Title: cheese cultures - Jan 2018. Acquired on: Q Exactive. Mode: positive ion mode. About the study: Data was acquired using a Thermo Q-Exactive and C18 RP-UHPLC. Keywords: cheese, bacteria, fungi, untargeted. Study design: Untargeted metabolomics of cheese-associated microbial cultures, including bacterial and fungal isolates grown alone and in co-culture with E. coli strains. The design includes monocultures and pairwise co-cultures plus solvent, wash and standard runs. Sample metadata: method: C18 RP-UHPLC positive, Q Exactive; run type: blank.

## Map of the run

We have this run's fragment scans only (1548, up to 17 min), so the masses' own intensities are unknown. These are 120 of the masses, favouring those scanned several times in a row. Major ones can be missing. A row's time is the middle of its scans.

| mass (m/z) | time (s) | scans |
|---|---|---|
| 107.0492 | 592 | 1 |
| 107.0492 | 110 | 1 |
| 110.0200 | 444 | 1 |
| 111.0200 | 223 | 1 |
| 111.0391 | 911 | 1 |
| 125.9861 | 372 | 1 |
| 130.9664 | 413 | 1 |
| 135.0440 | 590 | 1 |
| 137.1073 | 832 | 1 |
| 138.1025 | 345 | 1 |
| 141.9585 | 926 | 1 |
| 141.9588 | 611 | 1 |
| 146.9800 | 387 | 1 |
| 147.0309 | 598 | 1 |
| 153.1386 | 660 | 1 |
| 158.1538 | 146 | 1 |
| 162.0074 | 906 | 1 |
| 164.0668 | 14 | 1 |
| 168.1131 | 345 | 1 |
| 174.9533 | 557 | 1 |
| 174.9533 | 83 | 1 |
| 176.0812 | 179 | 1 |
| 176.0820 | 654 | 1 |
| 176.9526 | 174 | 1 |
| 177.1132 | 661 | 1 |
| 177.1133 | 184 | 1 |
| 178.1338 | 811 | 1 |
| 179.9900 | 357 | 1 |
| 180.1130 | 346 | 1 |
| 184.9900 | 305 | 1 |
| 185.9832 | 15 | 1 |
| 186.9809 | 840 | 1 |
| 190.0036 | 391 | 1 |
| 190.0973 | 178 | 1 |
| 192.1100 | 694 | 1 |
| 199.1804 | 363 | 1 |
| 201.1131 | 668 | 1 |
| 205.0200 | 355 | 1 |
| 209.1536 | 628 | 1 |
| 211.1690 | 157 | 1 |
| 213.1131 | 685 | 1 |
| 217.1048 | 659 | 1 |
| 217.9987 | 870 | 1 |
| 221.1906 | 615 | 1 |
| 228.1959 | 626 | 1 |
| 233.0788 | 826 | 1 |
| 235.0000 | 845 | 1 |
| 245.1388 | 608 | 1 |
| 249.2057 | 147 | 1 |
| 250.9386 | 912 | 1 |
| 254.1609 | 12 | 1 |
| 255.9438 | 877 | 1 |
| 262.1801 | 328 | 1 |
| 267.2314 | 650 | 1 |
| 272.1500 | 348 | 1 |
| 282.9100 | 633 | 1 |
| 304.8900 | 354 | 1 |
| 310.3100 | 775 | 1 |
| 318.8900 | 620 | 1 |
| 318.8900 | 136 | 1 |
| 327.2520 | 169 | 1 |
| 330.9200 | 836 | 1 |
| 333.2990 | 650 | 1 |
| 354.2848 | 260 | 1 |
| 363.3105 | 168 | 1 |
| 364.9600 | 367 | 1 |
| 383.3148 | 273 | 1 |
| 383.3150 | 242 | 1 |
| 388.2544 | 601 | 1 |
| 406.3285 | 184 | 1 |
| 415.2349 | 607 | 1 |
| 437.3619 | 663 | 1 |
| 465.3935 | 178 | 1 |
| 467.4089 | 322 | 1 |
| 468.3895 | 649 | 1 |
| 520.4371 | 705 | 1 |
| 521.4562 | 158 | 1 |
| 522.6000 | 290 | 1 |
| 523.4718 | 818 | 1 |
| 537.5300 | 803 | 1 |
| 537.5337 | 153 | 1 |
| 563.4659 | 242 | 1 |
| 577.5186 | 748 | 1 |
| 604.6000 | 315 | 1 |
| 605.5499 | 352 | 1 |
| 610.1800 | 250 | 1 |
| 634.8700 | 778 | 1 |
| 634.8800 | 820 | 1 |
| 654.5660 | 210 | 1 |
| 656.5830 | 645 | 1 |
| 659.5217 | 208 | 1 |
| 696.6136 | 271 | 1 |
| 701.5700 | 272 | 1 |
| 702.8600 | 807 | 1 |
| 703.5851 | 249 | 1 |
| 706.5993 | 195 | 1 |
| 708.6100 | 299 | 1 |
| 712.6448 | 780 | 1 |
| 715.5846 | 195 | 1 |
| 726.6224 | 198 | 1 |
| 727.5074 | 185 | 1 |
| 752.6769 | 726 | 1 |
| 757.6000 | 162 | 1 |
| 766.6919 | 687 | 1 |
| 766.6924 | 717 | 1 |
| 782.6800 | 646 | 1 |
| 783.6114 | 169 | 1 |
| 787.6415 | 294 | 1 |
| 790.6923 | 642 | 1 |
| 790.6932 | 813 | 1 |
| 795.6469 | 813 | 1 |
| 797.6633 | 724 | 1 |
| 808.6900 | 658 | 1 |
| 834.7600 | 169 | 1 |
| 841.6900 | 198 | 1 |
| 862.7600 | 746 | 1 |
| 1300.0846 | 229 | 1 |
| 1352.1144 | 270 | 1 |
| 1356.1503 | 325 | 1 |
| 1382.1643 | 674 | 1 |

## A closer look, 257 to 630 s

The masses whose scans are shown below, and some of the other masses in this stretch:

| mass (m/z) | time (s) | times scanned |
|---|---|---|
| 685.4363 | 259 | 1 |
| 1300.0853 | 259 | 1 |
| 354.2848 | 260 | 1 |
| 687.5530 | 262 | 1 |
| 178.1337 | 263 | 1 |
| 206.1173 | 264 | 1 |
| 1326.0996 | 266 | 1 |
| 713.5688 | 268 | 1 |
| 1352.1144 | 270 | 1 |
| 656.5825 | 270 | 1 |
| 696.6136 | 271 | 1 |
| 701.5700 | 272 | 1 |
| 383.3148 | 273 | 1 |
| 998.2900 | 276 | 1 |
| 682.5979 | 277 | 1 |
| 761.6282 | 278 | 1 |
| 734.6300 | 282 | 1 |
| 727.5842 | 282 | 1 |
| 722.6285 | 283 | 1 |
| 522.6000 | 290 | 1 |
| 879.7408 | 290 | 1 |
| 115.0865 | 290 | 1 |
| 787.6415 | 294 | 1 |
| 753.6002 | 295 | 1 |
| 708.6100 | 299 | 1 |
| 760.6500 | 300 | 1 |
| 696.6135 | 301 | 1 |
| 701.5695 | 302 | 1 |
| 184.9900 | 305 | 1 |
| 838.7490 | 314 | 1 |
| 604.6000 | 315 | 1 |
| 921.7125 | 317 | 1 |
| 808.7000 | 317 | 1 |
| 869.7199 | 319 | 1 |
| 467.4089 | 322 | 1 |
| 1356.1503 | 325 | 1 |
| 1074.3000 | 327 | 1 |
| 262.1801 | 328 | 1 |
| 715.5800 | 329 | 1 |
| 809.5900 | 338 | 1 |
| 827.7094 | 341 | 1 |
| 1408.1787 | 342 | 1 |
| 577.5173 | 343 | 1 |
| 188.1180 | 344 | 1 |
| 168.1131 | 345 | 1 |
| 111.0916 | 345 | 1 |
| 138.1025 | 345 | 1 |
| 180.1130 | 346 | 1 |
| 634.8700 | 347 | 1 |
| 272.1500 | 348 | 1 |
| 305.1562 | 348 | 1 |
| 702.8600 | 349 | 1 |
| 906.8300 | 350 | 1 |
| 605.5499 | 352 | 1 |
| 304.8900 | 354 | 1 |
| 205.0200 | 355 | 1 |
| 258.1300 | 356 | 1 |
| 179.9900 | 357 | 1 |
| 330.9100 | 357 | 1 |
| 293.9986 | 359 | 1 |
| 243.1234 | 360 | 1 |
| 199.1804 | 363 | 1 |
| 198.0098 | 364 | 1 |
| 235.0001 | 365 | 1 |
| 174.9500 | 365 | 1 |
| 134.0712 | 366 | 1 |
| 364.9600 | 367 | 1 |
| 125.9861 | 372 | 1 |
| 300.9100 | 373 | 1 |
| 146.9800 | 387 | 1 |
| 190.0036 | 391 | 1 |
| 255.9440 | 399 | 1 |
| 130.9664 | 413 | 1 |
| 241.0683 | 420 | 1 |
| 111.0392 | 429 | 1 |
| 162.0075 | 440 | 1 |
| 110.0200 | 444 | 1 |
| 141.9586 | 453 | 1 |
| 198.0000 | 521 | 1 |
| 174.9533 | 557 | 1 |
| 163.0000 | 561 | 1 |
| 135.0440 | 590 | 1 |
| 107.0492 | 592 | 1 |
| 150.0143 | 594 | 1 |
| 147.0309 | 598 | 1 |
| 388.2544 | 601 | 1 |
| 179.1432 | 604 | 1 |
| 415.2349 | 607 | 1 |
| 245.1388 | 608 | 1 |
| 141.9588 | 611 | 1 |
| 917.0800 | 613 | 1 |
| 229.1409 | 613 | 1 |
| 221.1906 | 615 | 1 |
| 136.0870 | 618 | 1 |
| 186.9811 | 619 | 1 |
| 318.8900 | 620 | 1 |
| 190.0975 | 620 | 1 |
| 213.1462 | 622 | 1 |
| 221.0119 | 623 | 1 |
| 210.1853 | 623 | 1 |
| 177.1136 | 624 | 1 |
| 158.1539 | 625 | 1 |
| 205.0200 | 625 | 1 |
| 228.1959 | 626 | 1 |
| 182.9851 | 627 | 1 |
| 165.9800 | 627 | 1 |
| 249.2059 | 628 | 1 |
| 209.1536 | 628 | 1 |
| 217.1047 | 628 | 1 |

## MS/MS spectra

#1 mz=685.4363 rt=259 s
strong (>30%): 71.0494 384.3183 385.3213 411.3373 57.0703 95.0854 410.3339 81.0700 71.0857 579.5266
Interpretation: [M+Na]+ of C42H63O4P, probably Tris(2,4-di-tert-butylphenyl)phosphate, CC(C)(C)c1ccc(OP(=O)(Oc2ccc(C(C)(C)C)cc2C(C)(C)C)Oc2ccc(C(C)(C)C)cc2C(C)(C)C)c(C(C)(C)C)c1. Another ion of the same compound would help confirm this. Confidence 0.74.
Peak formulas, by exact mass: 57.0703 C4H9+ from *C(C)(C)C; 71.0494 C4H7O+; 71.0857 C5H11+; 81.0700 C6H9+; 95.0854 C7H11+

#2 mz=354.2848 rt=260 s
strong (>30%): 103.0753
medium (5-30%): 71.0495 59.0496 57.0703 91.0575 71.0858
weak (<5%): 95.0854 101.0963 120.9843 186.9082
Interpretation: Best ion formula, uncertain: C17H40NO6+. Confidence 0.63.
Peak formulas, by exact mass: 57.0703 C4H9+; 59.0496 C3H7O+; 71.0495 C4H7O+; 71.0858 C5H11+; 95.0854 C7H11+; 103.0753 C5H11O2+

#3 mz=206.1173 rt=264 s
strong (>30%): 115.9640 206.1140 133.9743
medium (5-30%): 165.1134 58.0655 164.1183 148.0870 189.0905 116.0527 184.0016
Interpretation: Best ion formula, uncertain: C12H16NO2+. This spectrum alone may not be enough to confirm it.

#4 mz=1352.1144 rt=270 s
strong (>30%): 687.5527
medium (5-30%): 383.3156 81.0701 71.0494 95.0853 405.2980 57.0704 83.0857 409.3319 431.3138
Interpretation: The ion is C82H152NaO12+. Confidence 0.98. Likely class: Glycerolipids. Another ion of the same compound would help confirm this.
Peak formulas, by exact mass: 57.0704 C4H9+; 71.0494 C4H7O+; 81.0701 C6H9+; 83.0857 C6H11+; 95.0853 C7H11+; 383.3156 C23H43O4+; 409.3319 C25H45O4+

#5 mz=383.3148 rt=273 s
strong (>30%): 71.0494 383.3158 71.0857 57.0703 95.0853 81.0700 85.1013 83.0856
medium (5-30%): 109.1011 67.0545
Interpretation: C23H43O4+; most likely C23H44O5 as [M+H-H2O]+. No structure assigned. Confidence 0.82.
Peak formulas, by exact mass: 57.0703 C4H9+; 67.0545 C5H7+; 71.0494 C4H7O+; 71.0857 C5H11+; 81.0700 C6H9+; 83.0856 C6H11+; 85.1013 C6H13+; 95.0853 C7H11+; 109.1011 C8H13+; 383.3158 precursor

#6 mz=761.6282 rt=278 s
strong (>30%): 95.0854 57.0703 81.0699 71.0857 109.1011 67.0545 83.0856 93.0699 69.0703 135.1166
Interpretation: Fragments with one fitting formula: 135.1166 C10H15+, 109.1011 C8H13+, 95.0854 C7H11+, 93.0699 C7H9+, 83.0856 C6H11+, 81.0699 C6H9+, 71.0857 C5H11+, 69.0703 C5H9+, 67.0545 C5H7+, 57.0703 C4H9+.

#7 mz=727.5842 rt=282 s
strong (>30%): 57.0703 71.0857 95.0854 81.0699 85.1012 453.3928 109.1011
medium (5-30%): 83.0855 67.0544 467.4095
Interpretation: Best ion formula, uncertain: C44H80NaO6+.
Peak formulas, by exact mass: 57.0703 C4H9+; 67.0544 C5H7+; 71.0857 C5H11+; 81.0699 C6H9+; 83.0855 C6H11+; 85.1012 C6H13+; 95.0854 C7H11+; 109.1011 C8H13+

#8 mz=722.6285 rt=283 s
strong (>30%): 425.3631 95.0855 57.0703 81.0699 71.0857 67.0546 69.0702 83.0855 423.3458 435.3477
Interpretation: triacylglycerol; TG 41:2; C44H80O6; [M+NH4]+.
Peak formulas, by exact mass: 57.0703 C4H9+; 67.0546 C5H7+; 69.0702 C5H9+; 71.0857 C5H11+; 81.0699 C6H9+; 83.0855 C6H11+; 95.0855 C7H11+; 423.3458 C26H47O4+; 425.3631 C26H49O4+; 435.3477 C27H47O4+

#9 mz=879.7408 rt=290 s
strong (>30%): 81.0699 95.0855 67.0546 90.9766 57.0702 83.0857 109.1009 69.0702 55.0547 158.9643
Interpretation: C55H100NaO6+; most likely C55H100O6 as [M+Na]+. No structure assigned. Confidence 0.85. Likely class: Glycerolipids.
Peak formulas, by exact mass: 55.0547 C4H7+; 57.0702 C4H9+; 67.0546 C5H7+; 69.0702 C5H9+; 81.0699 C6H9+; 83.0857 C6H11+; 95.0855 C7H11+; 109.1009 C8H13+

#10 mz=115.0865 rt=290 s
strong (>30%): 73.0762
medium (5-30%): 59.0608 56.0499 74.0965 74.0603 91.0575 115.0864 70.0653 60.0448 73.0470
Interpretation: C5H11N2O+; most likely C5H10N2O as [M+H]+. No structure assigned. Confidence 0.88.
Peak formulas, by exact mass: 56.0499 C3H6N+ loss of C2H5NO; 59.0608 C2H7N2+ loss of C3H4O; 60.0448 C2H6NO+ loss of C3H5N; 70.0653 C4H8N+ loss of CH3NO; 73.0762 C3H9N2+ loss of C2H2O; 74.0603 C3H8NO+ loss of C2H3N; 115.0864 precursor
Chance of each structure for C5H10N2O [M+H]+: N-(1-aminopropylidene)acetamide, CCC(N)=NC(C)=O (6%); N-ethanimidoyl-N-methylacetamide, CC(=N)N(C)C(C)=O (5%); something else (89%)

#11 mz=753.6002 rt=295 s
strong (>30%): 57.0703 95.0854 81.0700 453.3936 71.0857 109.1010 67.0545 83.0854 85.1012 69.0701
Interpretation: Ranked ion formulas (unconfirmed): C48H81O6+, score 0.26; C43H81N2O8+, score 0.09. Fragments with one fitting formula: 109.1010 C8H13+, 95.0854 C7H11+, 85.1012 C6H13+, 83.0854 C6H11+, 81.0700 C6H9+, 71.0857 C5H11+, 69.0701 C5H9+, 67.0545 C5H7+, 57.0703 C4H9+.

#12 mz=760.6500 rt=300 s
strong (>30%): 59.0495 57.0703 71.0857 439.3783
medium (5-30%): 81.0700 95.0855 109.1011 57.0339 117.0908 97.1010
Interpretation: Fragments with one fitting formula: 109.1011 C8H13+, 97.1010 C7H13+, 95.0855 C7H11+, 81.0700 C6H9+, 71.0857 C5H11+, 59.0495 C3H7O+, 57.0703 C4H9+, 57.0339 C3H5O+.

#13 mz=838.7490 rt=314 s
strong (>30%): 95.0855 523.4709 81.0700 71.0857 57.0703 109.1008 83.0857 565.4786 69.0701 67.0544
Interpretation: C51H100NO7+; most likely C51H96O7 as [M+NH4]+. No structure assigned. Confidence 0.74.
Peak formulas, by exact mass: 57.0703 C4H9+; 67.0544 C5H7+; 69.0701 C5H9+; 71.0857 C5H11+; 81.0700 C6H9+; 83.0857 C6H11+; 95.0855 C7H11+; 109.1008 C8H13+; 523.4709 C33H63O4+

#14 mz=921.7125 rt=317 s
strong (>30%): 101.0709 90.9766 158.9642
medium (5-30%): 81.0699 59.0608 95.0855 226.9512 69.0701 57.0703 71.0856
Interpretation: Fragments with one fitting formula: 101.0709 C4H9N2O+, 95.0855 C7H11+, 81.0699 C6H9+, 71.0856 C5H11+, 69.0701 C5H9+, 59.0608 C2H7N2+, 57.0703 C4H9+.

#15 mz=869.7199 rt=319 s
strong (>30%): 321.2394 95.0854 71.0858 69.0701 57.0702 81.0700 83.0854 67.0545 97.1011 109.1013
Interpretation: C53H98NaO7+; most likely C53H98O7 as [M+Na]+. No structure assigned. Confidence 0.82.
Peak formulas, by exact mass: 57.0702 C4H9+; 67.0545 C5H7+; 69.0701 C5H9+; 71.0858 C5H11+; 81.0700 C6H9+; 83.0854 C6H11+; 95.0854 C7H11+; 97.1011 C7H13+; 109.1013 C8H13+; 321.2394 C18H34NaO3+

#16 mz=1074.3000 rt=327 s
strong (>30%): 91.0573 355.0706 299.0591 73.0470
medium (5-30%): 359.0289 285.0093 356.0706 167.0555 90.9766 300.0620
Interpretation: Likely siloxane background ion. Confidence 0.95.

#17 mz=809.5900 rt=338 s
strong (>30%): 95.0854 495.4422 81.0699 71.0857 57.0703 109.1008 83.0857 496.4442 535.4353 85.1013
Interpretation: Fragments with one fitting formula: 109.1008 C8H13+, 95.0854 C7H11+, 85.1013 C6H13+, 83.0857 C6H11+, 81.0699 C6H9+, 71.0857 C5H11+, 57.0703 C4H9+.

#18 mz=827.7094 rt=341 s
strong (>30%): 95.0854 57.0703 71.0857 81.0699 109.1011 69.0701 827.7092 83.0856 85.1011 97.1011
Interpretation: C51H96NaO6+; most likely C51H96O6 as [M+Na]+. No structure assigned. Confidence 0.87. Likely class: Glycerolipids.
Peak formulas, by exact mass: 57.0703 C4H9+; 69.0701 C5H9+; 71.0857 C5H11+; 81.0699 C6H9+; 83.0856 C6H11+; 85.1011 C6H13+; 95.0854 C7H11+; 97.1011 C7H13+; 109.1011 C8H13+; 827.7092 precursor

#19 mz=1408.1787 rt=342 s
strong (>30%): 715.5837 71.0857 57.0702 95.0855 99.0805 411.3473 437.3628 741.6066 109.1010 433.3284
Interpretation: The ion is C86H160NaO12+. Confidence 0.98. Likely class: Glycerolipids. Another ion of the same compound would help confirm this.
Peak formulas, by exact mass: 57.0702 C4H9+; 71.0857 C5H11+; 95.0855 C7H11+; 99.0805 C6H11O+; 109.1010 C8H13+; 411.3473 C25H47O4+

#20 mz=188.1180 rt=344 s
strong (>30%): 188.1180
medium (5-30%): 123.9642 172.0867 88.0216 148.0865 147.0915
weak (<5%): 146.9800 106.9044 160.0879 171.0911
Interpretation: Best ion formula, uncertain: C11H14N3+. Possibly formed in the source.

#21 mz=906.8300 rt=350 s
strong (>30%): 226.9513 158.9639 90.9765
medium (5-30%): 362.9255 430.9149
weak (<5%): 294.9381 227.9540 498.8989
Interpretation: Best ion formula, uncertain: C57H110NO6+. The selected precursor is its M+2 isotope peak.

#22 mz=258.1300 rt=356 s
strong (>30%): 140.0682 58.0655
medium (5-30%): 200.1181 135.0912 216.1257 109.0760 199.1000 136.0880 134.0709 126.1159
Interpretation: Fragments with one fitting formula: 58.0655 C3H8N+.

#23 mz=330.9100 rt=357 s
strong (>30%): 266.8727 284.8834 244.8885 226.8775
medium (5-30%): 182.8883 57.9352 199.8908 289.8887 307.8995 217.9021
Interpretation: Likely inorganic or metal-containing ion. Confidence 0.80.

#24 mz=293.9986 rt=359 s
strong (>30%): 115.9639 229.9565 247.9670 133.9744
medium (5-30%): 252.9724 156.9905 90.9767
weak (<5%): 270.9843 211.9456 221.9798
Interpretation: Likely inorganic or metal-containing ion. Confidence 0.80.

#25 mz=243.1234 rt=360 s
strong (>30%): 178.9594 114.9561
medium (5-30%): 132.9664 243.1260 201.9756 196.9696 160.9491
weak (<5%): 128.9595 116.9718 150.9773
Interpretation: Likely inorganic or metal-containing ion. Confidence 0.80.

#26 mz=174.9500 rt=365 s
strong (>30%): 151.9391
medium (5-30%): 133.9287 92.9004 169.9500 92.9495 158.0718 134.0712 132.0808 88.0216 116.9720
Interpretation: Likely inorganic or metal-containing ion. Confidence 0.80.

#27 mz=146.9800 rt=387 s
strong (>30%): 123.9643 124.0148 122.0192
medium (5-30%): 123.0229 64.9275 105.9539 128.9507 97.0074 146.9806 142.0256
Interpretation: Not annotated.

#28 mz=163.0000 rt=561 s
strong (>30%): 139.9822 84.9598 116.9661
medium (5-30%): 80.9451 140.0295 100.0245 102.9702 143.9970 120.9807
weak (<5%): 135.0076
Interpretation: Likely inorganic or metal-containing ion. Confidence 0.80.

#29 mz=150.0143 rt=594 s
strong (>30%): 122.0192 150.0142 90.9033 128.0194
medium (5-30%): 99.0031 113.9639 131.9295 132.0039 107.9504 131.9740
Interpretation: Precursor loses H2O to 132.0039, CO to 122.0192.

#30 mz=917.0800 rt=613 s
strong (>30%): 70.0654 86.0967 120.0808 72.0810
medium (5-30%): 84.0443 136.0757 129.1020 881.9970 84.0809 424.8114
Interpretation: Fragments with one fitting formula: 120.0808 C8H10N+, 86.0967 C5H12N+, 84.0809 C5H10N+, 84.0443 C4H6NO+, 72.0810 C4H10N+, 70.0654 C4H8N+. Commonly read as 120.0808 (phenylalanine immonium), 86.0967 (leucine or isoleucine immonium), 84.0443 (glutamate or glutamine fragment), though other structures fit.

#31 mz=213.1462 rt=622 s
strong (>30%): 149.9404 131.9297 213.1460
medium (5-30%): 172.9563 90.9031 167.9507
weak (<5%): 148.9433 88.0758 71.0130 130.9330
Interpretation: Likely inorganic or metal-containing ion. Confidence 0.80.

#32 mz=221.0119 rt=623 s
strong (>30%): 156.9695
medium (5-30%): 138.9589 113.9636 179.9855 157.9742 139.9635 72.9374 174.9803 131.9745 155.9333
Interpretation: Likely inorganic or metal-containing ion. Confidence 0.80.

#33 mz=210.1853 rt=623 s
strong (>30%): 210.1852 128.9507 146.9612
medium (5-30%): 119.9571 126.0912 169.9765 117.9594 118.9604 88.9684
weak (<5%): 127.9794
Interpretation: Likely inorganic or metal-containing ion. Confidence 0.80.

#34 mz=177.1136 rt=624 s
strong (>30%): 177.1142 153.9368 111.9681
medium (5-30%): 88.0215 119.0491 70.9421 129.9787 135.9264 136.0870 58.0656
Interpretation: Best ion formula, uncertain: C9H13N4+. Another ion of the same compound would help confirm this.

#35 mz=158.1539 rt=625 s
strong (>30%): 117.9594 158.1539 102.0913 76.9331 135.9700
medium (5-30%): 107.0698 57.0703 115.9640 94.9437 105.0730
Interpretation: Best ion formula, uncertain: C9H20NO+. Some main peaks are unassigned, so the spectrum may be mixed.

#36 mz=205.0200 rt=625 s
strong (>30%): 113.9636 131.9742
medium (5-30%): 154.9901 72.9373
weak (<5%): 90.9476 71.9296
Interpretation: Likely inorganic or metal-containing ion. Confidence 0.80.

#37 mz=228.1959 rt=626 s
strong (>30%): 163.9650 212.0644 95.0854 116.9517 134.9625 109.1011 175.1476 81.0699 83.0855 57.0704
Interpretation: Best ion formula, uncertain: C13H26NO2+. Confidence 0.77.
Peak formulas, by exact mass: 57.0704 C4H9+ loss of C9H17NO2; 81.0699 C6H9+ loss of C7H17NO2; 83.0855 C6H11+ loss of C7H15NO2; 95.0854 C7H11+ loss of C6H15NO2; 109.1011 C8H13+ loss of C5H13NO2; 175.1476 C13H19+ loss of 2 H2O + NH3

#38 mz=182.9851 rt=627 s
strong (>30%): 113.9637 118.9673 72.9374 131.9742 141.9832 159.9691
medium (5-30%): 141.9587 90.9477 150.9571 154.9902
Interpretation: Likely inorganic or metal-containing ion. Confidence 0.80.

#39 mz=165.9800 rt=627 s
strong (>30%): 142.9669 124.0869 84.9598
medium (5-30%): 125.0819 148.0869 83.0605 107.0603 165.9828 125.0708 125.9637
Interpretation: No annotation.

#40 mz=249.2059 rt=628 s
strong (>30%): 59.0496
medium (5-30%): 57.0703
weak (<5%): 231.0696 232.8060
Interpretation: C13H29O4+; most likely C13H28O4 as [M+H]+. No structure assigned. Confidence 0.87. Likely class: Organooxygen compounds.
Peak formulas, by exact mass: 57.0703 C4H9+ loss of C9H20O4; 59.0496 C3H7O+ loss of C10H22O3
Chance of each structure for C13H28O4 [M+H]+: Tri(propylene glycol) butyl ether, CCCCOCC(C)OCC(C)OCC(C)O (15%); Tripropylene glycol butyl ether, CCCCOC(CC)OC(C)COC(O)CC (7%); 1-[1-(2-butoxypropoxy)propan-2-yloxy]propan-2-ol, CCCCOC(C)COCC(C)OCC(C)O (3%); something else (75%)

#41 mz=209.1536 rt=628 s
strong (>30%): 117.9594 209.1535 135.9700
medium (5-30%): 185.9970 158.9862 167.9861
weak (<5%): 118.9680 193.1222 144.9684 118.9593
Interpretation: Best ion formula, uncertain: C13H21O2+. This spectrum alone may not be enough to confirm it. Some main peaks are unassigned, so the spectrum may be mixed.

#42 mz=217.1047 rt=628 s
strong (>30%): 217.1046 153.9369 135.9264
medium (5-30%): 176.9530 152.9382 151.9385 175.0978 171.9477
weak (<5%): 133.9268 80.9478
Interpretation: Likely inorganic or metal-containing ion. Confidence 0.80.

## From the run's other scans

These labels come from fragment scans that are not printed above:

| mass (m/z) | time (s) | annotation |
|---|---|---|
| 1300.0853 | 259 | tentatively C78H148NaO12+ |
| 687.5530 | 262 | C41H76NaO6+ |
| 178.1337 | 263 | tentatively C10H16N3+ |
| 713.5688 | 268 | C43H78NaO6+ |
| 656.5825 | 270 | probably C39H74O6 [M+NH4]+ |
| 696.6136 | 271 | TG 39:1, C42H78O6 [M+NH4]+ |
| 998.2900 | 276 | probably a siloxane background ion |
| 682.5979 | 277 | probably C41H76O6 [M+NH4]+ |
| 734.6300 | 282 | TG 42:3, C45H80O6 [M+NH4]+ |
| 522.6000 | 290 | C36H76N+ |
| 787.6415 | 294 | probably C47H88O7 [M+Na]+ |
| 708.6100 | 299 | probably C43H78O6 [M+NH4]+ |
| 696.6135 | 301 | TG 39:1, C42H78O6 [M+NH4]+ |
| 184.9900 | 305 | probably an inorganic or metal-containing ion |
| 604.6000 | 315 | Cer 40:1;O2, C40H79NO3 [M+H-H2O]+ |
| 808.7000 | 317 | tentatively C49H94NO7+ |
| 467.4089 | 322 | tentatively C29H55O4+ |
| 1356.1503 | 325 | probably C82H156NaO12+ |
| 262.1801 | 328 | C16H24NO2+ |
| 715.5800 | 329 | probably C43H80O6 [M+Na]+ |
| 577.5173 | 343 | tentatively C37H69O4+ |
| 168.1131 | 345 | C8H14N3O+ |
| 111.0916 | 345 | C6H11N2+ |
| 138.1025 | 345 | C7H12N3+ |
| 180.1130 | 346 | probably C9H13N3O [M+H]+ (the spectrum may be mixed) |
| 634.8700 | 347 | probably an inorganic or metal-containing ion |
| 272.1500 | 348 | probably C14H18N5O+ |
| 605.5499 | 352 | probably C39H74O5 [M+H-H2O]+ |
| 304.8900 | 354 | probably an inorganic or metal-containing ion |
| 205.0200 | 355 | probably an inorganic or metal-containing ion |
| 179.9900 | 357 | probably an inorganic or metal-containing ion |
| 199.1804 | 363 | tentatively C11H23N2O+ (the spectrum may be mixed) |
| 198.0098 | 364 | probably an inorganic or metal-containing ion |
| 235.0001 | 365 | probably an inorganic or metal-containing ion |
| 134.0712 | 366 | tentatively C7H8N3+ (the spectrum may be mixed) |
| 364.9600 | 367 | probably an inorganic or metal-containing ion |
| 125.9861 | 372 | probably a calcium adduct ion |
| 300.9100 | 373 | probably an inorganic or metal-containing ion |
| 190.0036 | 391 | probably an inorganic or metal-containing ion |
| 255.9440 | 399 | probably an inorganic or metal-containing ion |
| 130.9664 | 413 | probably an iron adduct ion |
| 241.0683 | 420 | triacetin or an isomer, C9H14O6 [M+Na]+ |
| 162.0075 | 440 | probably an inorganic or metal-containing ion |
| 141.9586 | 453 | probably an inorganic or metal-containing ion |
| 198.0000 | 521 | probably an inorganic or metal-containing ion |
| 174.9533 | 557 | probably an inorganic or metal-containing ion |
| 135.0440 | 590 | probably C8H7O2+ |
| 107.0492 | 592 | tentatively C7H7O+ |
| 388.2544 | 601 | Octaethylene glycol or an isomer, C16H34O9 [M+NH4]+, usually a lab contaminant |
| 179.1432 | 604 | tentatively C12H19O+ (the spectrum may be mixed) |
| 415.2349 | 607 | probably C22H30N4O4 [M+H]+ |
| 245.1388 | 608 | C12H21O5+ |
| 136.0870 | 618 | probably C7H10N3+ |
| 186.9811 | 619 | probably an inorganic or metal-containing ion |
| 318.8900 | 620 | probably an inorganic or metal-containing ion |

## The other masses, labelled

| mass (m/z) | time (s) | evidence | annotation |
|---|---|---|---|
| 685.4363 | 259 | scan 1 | likely Tris(2,4-di-tert-butylphenyl)phosphate, C42H63O4P [M+Na]+, usually a lab contaminant |
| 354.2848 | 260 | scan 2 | tentatively C17H40NO6+ |
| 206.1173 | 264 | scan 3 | tentatively C12H16NO2+ |
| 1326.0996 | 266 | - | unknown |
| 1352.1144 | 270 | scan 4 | probably C82H152NaO12+ |
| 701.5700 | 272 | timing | probably [M+Na]+ of the molecule that gives 696.6136 (TG 39:1) |
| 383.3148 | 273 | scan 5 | probably C23H44O5 [M+H-H2O]+ |
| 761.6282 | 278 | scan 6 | unknown |
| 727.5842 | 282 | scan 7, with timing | probably [M+Na]+ of the molecule that gives 722.6285 (TG 41:2) |
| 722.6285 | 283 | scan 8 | TG 41:2, C44H80O6 [M+NH4]+ |
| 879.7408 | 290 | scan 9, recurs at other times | probably C55H100O6 [M+Na]+ (perhaps background, or a peak's tail) |
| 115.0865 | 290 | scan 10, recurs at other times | probably C5H10N2O [M+H]+ (perhaps background, or a peak's tail) |
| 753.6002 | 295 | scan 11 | unknown |
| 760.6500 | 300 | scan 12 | unknown |
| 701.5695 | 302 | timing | probably [M+Na]+ of the molecule that gives 696.6135 (TG 39:1) |
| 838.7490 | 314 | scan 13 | probably C51H96O7 [M+NH4]+ |
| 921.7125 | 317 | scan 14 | unknown |
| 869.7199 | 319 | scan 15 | probably C53H98O7 [M+Na]+ |
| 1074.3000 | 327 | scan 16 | probably a siloxane background ion |
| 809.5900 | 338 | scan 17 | unknown |
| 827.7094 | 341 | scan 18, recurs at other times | probably C51H96O6 [M+Na]+ (perhaps background, or a peak's tail) |
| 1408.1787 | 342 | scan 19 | probably C86H160NaO12+ |
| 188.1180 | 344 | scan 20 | tentatively C11H14N3+ |
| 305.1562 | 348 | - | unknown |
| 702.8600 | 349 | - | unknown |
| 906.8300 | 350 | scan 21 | perhaps an isotope peak of C57H110NO6+ |
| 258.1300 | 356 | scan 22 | unknown |
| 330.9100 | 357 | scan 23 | probably an inorganic or metal-containing ion |
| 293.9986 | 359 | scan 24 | probably an inorganic or metal-containing ion |
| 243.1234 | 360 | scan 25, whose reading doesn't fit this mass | unknown |
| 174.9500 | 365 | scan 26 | probably an inorganic or metal-containing ion |
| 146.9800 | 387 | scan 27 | unknown |
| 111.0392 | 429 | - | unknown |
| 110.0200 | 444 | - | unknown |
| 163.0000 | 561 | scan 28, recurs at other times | probably an inorganic or metal-containing ion (perhaps background, or a peak's tail) |
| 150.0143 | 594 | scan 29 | unknown |
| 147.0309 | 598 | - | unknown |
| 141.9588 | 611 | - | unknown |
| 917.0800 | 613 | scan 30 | unknown |
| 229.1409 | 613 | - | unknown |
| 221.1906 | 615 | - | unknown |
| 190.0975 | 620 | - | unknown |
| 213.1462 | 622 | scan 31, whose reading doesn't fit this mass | unknown |
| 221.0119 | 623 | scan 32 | probably an inorganic or metal-containing ion |
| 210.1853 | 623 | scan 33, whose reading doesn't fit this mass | unknown |
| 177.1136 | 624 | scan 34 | tentatively C9H13N4+ |
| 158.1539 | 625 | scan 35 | tentatively C9H20NO+ (the spectrum may be mixed) |
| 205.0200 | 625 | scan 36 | probably an inorganic or metal-containing ion |
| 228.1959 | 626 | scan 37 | tentatively C13H26NO2+ |
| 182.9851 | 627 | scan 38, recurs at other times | probably an inorganic or metal-containing ion (perhaps background, or a peak's tail) |
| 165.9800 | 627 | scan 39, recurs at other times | unknown (perhaps background, or a peak's tail) |
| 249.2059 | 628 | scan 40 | probably C13H28O4 [M+H]+ |
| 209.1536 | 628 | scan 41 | tentatively C13H21O2+ (the spectrum may be mixed) |
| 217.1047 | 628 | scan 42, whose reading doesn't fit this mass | unknown |

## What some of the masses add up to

- At 271 s, 2 masses probably come from one molecule, TG 39:1 (C42H78O6): 696.6136 [M+NH4]+ and 701.5700 [M+Na]+.
- At 283 s, 2 masses probably come from one molecule, TG 41:2 (C44H80O6): 722.6285 [M+NH4]+ and 727.5842 [M+Na]+.
- At 301 s, 2 masses probably come from one molecule, TG 39:1 (C42H78O6): 696.6135 [M+NH4]+ and 701.5695 [M+Na]+.